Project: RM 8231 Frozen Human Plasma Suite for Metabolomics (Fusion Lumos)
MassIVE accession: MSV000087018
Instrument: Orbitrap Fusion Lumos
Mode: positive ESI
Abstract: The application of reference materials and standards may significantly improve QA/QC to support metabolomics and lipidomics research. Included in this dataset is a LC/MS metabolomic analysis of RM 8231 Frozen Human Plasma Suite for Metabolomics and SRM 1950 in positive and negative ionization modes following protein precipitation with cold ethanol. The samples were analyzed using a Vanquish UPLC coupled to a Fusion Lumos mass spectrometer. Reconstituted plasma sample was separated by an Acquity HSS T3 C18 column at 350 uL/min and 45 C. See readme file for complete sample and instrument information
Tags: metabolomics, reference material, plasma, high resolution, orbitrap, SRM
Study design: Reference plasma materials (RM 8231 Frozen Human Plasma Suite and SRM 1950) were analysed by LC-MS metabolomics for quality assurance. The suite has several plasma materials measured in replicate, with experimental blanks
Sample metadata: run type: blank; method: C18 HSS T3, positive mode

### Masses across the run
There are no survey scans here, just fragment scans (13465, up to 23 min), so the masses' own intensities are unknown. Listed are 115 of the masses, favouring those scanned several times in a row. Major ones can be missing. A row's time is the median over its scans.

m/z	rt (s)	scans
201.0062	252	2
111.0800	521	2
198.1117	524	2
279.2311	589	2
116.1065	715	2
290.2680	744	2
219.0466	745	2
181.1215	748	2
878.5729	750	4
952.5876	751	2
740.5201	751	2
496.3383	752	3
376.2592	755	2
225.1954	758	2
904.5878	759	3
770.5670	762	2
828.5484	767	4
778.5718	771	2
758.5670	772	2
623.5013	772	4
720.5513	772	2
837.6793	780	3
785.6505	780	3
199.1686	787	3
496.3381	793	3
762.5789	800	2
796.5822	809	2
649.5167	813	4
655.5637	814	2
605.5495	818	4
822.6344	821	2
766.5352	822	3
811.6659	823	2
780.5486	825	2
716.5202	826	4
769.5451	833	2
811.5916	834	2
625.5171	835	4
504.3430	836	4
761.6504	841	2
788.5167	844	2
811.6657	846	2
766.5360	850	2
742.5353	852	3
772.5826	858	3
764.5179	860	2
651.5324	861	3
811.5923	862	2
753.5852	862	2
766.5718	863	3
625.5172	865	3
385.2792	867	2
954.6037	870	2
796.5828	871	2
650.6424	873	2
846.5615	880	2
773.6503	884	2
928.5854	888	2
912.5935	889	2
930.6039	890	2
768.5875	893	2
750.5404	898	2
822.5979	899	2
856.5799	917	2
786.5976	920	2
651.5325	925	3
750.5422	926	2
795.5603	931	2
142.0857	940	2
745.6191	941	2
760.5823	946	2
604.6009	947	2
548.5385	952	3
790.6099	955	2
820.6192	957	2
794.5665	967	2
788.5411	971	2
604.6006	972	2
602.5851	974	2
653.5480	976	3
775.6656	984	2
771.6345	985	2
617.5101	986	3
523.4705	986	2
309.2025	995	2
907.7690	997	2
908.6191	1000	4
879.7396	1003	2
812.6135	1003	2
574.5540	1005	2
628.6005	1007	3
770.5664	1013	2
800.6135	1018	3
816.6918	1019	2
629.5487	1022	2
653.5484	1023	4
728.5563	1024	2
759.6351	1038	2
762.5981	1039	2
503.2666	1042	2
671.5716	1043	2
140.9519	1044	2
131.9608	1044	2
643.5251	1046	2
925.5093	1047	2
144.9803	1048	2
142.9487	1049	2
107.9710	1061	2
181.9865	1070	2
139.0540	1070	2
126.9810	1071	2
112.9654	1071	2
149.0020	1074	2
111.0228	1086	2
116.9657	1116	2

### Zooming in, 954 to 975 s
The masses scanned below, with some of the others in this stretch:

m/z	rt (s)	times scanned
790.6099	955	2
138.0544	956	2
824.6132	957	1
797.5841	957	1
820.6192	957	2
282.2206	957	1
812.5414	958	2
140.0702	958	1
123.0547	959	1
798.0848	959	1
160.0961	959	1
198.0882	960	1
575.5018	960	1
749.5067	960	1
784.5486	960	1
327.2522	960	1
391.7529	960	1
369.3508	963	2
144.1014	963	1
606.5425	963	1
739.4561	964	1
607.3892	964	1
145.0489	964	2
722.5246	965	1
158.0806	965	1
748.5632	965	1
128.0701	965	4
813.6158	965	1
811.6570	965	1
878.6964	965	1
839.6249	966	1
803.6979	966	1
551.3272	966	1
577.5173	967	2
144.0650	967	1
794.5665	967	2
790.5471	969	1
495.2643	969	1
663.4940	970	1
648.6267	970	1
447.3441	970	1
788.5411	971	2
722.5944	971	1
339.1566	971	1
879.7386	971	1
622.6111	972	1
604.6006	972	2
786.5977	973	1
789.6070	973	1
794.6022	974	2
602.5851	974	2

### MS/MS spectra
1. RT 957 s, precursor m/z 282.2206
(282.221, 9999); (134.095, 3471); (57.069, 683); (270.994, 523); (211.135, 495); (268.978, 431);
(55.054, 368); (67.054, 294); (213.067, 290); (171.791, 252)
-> Composition C20H28N+; not identified further. Confidence 1.00.
Candidates for C20H27N [M+H]+, with the chance of each:
- DBDPA, CC(C)(C)c1ccc(Nc2ccc(C(C)(C)C)cc2)cc1 5%
- N-phenyl-4-(2,4,4-trimethylpentan-2-yl)aniline, CC(C)(C)CC(C)(C)c1ccc(Nc2ccccc2)cc1 5%
- not listed 90%

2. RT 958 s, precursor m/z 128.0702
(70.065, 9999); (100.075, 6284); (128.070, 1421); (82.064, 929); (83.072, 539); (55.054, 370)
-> Peaks explained: 100.075 C5H10NO+, 70.065 C4H8N+. Composition C6H10NO2+; not identified further. Confidence 0.99.

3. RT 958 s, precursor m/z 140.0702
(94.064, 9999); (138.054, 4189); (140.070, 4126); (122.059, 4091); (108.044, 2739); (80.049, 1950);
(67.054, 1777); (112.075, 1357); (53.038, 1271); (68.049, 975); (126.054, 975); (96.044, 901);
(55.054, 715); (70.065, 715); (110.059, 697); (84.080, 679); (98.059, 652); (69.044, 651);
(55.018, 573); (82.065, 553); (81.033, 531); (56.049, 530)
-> Composition C7H10NO2+; not identified further. Confidence 1.00.
Candidates, with the chance of each:
- deferiprone, Cc1c(O)c(=O)ccn1C as [M+H]+ 7%
- 5-(hydroxymethyl)-1-methylpyrrole-2-carbaldehyde, Cn1c(C=O)ccc1CO as [M+H]+ 6%
- 1,4-dimethylpyridin-1-ium-2,3-diol, Cc1cc[n+](C)c(O)c1O as [M+H]+ 3%
- not listed 84%

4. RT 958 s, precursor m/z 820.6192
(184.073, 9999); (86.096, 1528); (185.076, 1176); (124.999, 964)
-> Level 3: PC O-40:6 | C48H86NO7P | [M+H]+. Only the total of carbons and double bonds is known.

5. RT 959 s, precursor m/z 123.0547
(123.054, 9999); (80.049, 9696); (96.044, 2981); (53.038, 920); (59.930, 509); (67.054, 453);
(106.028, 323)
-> Level 2: Nicotinamide | C6H6N2O | [M+H]+ | NC(=O)c1cccnc1 No standard was run, so an isomer is possible.

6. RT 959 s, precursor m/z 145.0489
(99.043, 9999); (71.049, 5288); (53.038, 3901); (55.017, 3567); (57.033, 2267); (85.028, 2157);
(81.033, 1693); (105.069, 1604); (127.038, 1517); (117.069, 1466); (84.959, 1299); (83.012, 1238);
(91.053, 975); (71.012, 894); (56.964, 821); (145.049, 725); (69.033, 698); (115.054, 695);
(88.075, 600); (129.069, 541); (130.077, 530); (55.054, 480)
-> Composition C6H9O4+; not identified further. Possibly formed in the source. Confidence 1.00.

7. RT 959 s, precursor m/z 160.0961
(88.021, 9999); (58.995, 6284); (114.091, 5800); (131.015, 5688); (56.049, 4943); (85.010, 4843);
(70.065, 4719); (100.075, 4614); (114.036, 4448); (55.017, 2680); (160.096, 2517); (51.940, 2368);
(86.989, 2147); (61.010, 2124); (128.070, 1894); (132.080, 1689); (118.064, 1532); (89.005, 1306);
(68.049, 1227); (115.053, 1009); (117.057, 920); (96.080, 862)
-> Losses from the precursor: CH4O to 128.070, CH2O2 to 114.091, C2H4O2 to 100.075. Assigned product ions: 114.091 C6H12NO+, 56.049 C3H6N+. Likely formula C7H13NO3 ([M+H]+, ion C7H14NO3+). Much of the strong signal is not assigned to this ion.

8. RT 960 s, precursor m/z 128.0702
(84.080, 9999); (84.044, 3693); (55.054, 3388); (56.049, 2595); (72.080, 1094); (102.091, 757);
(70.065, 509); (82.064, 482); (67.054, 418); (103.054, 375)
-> Assigned product ions: 84.080 C5H10N+, 84.044 C4H6NO+, 56.049 C3H6N+, 55.054 C4H7+. Composition C6H10NO2+; not identified further. Confidence 0.99.

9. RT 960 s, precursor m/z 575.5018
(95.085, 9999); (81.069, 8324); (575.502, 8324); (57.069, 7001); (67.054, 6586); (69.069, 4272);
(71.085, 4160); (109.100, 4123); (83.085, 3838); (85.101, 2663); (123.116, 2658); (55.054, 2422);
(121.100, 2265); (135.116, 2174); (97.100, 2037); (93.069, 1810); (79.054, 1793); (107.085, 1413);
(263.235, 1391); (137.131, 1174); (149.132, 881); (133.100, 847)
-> Likely formula C37H68O5 ([M+H-H2O]+, ion C37H67O4+). Confidence 0.94.

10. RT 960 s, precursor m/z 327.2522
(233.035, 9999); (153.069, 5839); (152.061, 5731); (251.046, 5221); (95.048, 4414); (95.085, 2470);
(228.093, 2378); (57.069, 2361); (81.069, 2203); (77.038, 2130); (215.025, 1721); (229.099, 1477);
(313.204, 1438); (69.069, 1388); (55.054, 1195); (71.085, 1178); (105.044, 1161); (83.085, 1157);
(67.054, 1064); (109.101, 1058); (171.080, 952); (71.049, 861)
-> Ion formula probably C19H35O4+. Possibly formed in the source.

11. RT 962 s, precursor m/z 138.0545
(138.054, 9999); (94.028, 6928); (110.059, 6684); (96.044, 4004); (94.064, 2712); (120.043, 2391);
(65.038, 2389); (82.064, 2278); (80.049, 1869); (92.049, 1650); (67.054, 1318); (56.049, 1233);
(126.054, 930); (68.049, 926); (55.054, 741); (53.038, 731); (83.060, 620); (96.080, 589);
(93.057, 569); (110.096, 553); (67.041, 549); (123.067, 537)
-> Peaks explained: 110.059 C6H8NO+, 94.028 C5H4NO+. Composition C7H8NO2+; not identified further. Confidence 0.99.

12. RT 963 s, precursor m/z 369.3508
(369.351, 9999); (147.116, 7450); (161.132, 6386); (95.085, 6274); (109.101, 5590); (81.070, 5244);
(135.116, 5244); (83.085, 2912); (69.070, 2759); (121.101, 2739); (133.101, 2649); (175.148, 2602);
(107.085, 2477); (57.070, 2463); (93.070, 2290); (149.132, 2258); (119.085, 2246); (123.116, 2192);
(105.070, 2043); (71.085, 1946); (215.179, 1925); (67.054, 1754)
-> Fragment formulas: 161.132 C12H17+, 147.116 C11H15+. Composition C27H45+; not identified further. Confidence 1.00.
Candidates, with the chance of each:
- Cholestan-3-One, CC(C)CCCC(C)C1CCC2C3CCC4CC(=O)CCC4(C)C3CCC12C as [M+H-H2O]+ 18%
- 5-beta-cholestan-3-beta,6-beta-diol, CC(C)CCCC(C)C1CCC2C3CC(O)C4CC(O)CCC4(C)C3CCC12C as [M+H-2H2O]+ 7%
- 5beta-cholestane-3alpha,7alpha-diol, CC(C)CCCC(C)C1CCC2C3C(O)CC4CC(O)CCC4(C)C3CCC12C as [M+H-2H2O]+ 6%
- 5alpha-Hydroxycholesterol, CC(C)CCCC(C)C1CCC2C3CCC4(O)CC(O)CCC4(C)C3CCC12C as [M+H-2H2O]+ 6%
- CC(C)CCCC(C)C1CCC2C3CCC4CC(O)CC(O)C4(C)C3CCC12C as [M+H-2H2O]+ 5%
- not listed 58%

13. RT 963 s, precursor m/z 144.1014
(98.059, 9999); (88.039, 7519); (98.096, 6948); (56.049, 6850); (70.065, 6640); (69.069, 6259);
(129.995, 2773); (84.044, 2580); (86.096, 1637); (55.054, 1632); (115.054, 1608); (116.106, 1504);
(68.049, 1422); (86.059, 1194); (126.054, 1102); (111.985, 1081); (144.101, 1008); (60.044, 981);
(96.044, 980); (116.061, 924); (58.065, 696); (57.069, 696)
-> Assigned product ions: 98.096 C6H12N+, 98.059 C5H8NO+, 88.039 C3H6NO2+, 56.049 C3H6N+. Composition C7H14NO2+; not identified further. Confidence 0.99.

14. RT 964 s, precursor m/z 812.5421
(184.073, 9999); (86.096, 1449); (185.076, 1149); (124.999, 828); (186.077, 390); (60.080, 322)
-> Peaks explained: 184.073 C5H15NO4P+, 124.999 C2H6O4P+, 86.096 C5H12N+. Composition C44H79NO10P+; not identified further. Confidence 0.97.

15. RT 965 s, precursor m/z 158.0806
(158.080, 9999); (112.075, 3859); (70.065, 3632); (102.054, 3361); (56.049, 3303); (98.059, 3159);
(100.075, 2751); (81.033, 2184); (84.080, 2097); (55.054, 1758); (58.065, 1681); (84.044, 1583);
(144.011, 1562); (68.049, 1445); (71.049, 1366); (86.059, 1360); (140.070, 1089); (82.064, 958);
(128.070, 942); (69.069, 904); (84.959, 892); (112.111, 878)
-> Assigned product ions: 112.075 C6H10NO+, 70.065 C4H8N+. Composition C7H12NO3+; not identified further. Confidence 0.99.

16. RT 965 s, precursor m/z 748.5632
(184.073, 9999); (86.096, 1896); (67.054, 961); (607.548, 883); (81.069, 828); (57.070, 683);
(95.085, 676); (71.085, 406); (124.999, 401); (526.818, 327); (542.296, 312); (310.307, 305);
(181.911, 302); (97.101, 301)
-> Small ions: 95.085 C7H11+, 86.096 C5H12N+, 81.069 C6H9+, 67.054 C5H7+, 57.070 C4H9+.

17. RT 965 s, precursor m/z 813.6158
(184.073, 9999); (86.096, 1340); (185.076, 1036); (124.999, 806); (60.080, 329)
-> Lipid PC 38:3 (C46H86NO8P, [M+H]+); chains and positions are not fixed. What was isolated is the M+1 isotope of that ion. Confidence 0.93.

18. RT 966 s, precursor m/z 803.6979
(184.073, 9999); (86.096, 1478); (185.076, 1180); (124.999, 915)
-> sphingomyelin; SM 41:0;O2; C46H95N2O6P; [M+H]+.

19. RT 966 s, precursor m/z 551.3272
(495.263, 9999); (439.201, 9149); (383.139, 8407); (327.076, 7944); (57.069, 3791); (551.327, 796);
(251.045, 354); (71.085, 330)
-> Losses from the precursor: C4H8 to 495.263. Fragments: 495.263 C30H40O4P+, 439.201 C26H32O4P+, 383.139 C22H24O4P+, 327.076 C18H16O4P+. [M+H]+ of C34H47O4P; a weak lead is bis(2,4-ditert-butylphenyl) phenyl phosphate, CC(C)(C)c1ccc(OP(=O)(Oc2ccccc2)Oc2ccc(C(C)(C)C)cc2C(C)(C)C)c(C(C)(C)C)c1 or something close to it. Confidence 0.52. Likely class: Organic phosphoric acids and derivatives.
Candidates for C34H47O4P [M+H]+, with the chance of each:
- bis(2,4-ditert-butylphenyl) phenyl phosphate, CC(C)(C)c1ccc(OP(=O)(Oc2ccccc2)Oc2ccc(C(C)(C)C)cc2C(C)(C)C)c(C(C)(C)C)c1 39%
- not listed 61%

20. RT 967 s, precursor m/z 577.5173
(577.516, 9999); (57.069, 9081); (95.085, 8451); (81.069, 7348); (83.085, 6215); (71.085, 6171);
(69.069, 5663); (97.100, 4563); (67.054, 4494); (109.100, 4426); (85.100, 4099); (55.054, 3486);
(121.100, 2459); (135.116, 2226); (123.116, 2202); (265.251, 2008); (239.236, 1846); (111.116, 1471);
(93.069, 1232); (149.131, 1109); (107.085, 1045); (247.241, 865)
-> Composition C37H69O4+; not identified further. Confidence 1.00.

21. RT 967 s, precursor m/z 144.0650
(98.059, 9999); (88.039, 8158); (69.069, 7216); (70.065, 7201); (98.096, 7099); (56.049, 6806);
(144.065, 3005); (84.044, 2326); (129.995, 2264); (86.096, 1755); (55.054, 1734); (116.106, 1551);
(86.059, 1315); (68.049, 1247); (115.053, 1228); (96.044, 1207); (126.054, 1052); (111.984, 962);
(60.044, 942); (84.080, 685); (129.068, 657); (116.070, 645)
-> Composition C6H10NO3+; not identified further. Confidence 0.98.

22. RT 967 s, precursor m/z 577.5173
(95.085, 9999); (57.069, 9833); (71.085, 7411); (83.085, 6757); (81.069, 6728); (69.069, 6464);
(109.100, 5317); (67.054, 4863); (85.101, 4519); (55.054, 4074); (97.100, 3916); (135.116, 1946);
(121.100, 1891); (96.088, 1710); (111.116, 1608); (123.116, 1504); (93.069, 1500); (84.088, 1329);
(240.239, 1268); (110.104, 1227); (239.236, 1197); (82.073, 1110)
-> Composition C37H69O4+; not identified further. Confidence 1.00.

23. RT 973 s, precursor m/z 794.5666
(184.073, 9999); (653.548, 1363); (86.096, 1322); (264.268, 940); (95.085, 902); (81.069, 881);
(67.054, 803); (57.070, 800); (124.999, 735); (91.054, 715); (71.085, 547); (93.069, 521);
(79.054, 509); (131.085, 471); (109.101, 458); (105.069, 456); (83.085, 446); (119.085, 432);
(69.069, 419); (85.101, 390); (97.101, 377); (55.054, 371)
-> Composition C45H81NO8P+; not identified further. Confidence 0.95.

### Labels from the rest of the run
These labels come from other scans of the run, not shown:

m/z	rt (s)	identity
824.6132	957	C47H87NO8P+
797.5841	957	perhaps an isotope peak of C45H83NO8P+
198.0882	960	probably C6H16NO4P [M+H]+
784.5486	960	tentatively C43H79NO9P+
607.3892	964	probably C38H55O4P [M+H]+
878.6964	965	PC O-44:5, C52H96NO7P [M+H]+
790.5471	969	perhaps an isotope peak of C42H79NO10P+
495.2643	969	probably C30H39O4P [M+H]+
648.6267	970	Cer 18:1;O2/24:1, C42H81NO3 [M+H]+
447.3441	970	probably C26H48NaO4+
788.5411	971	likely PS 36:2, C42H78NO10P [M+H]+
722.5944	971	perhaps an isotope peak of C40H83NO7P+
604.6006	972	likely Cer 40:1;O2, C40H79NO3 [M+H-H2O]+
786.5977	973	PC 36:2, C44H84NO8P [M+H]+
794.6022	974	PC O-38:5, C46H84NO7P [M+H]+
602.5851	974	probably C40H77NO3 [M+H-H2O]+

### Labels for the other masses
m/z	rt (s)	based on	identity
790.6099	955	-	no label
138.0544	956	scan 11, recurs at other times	C7H8NO2+ (perhaps background, or a peak's tail)
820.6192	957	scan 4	PC O-40:6, C48H86NO7P [M+H]+
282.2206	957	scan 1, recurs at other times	C20H28N+ (perhaps background, or a peak's tail)
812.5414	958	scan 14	C44H79NO10P+
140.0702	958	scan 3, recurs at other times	C7H10NO2+ (perhaps background, or a peak's tail)
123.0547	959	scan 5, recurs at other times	putatively Nicotinamide, C6H6N2O [M+H]+ (perhaps background, or a peak's tail)
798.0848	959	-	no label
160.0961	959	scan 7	probably C7H13NO3 [M+H]+ (the spectrum may be mixed)
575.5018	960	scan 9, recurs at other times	probably C37H68O5 [M+H-H2O]+ (perhaps background, or a peak's tail)
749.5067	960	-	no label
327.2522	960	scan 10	tentatively C19H35O4+
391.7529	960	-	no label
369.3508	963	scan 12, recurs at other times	C27H45+ (perhaps background, or a peak's tail)
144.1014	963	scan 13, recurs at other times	C7H14NO2+ (perhaps background, or a peak's tail)
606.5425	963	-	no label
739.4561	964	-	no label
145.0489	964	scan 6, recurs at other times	C6H9O4+ (perhaps background, or a peak's tail)
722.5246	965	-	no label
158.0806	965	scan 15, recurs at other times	C7H12NO3+ (perhaps background, or a peak's tail)
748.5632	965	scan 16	no label
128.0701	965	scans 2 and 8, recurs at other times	C6H10NO2+ (perhaps background, or a peak's tail)
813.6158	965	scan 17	perhaps an isotope peak of C46H87NO8P+
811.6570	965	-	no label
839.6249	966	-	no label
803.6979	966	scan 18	SM 41:0;O2, C46H95N2O6P [M+H]+
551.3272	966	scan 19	tentatively bis(2,4-ditert-butylphenyl) phenyl phosphate or an isomer, C34H47O4P [M+H]+, usually a lab contaminant
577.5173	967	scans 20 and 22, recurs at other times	C37H69O4+ (perhaps background, or a peak's tail)
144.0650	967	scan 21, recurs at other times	C6H10NO3+ (perhaps background, or a peak's tail)
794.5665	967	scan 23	C45H81NO8P+
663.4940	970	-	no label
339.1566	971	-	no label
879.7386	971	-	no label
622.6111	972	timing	probably [M+H]+ of the molecule that gives 604.6006 (likely Cer 40:1;O2)
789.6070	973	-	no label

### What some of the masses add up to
- At 972 s, 2 masses probably come from one molecule, likely Cer 40:1;O2 (C40H79NO3): 604.6006 [M+H-H2O]+ and 622.6111 [M+H]+.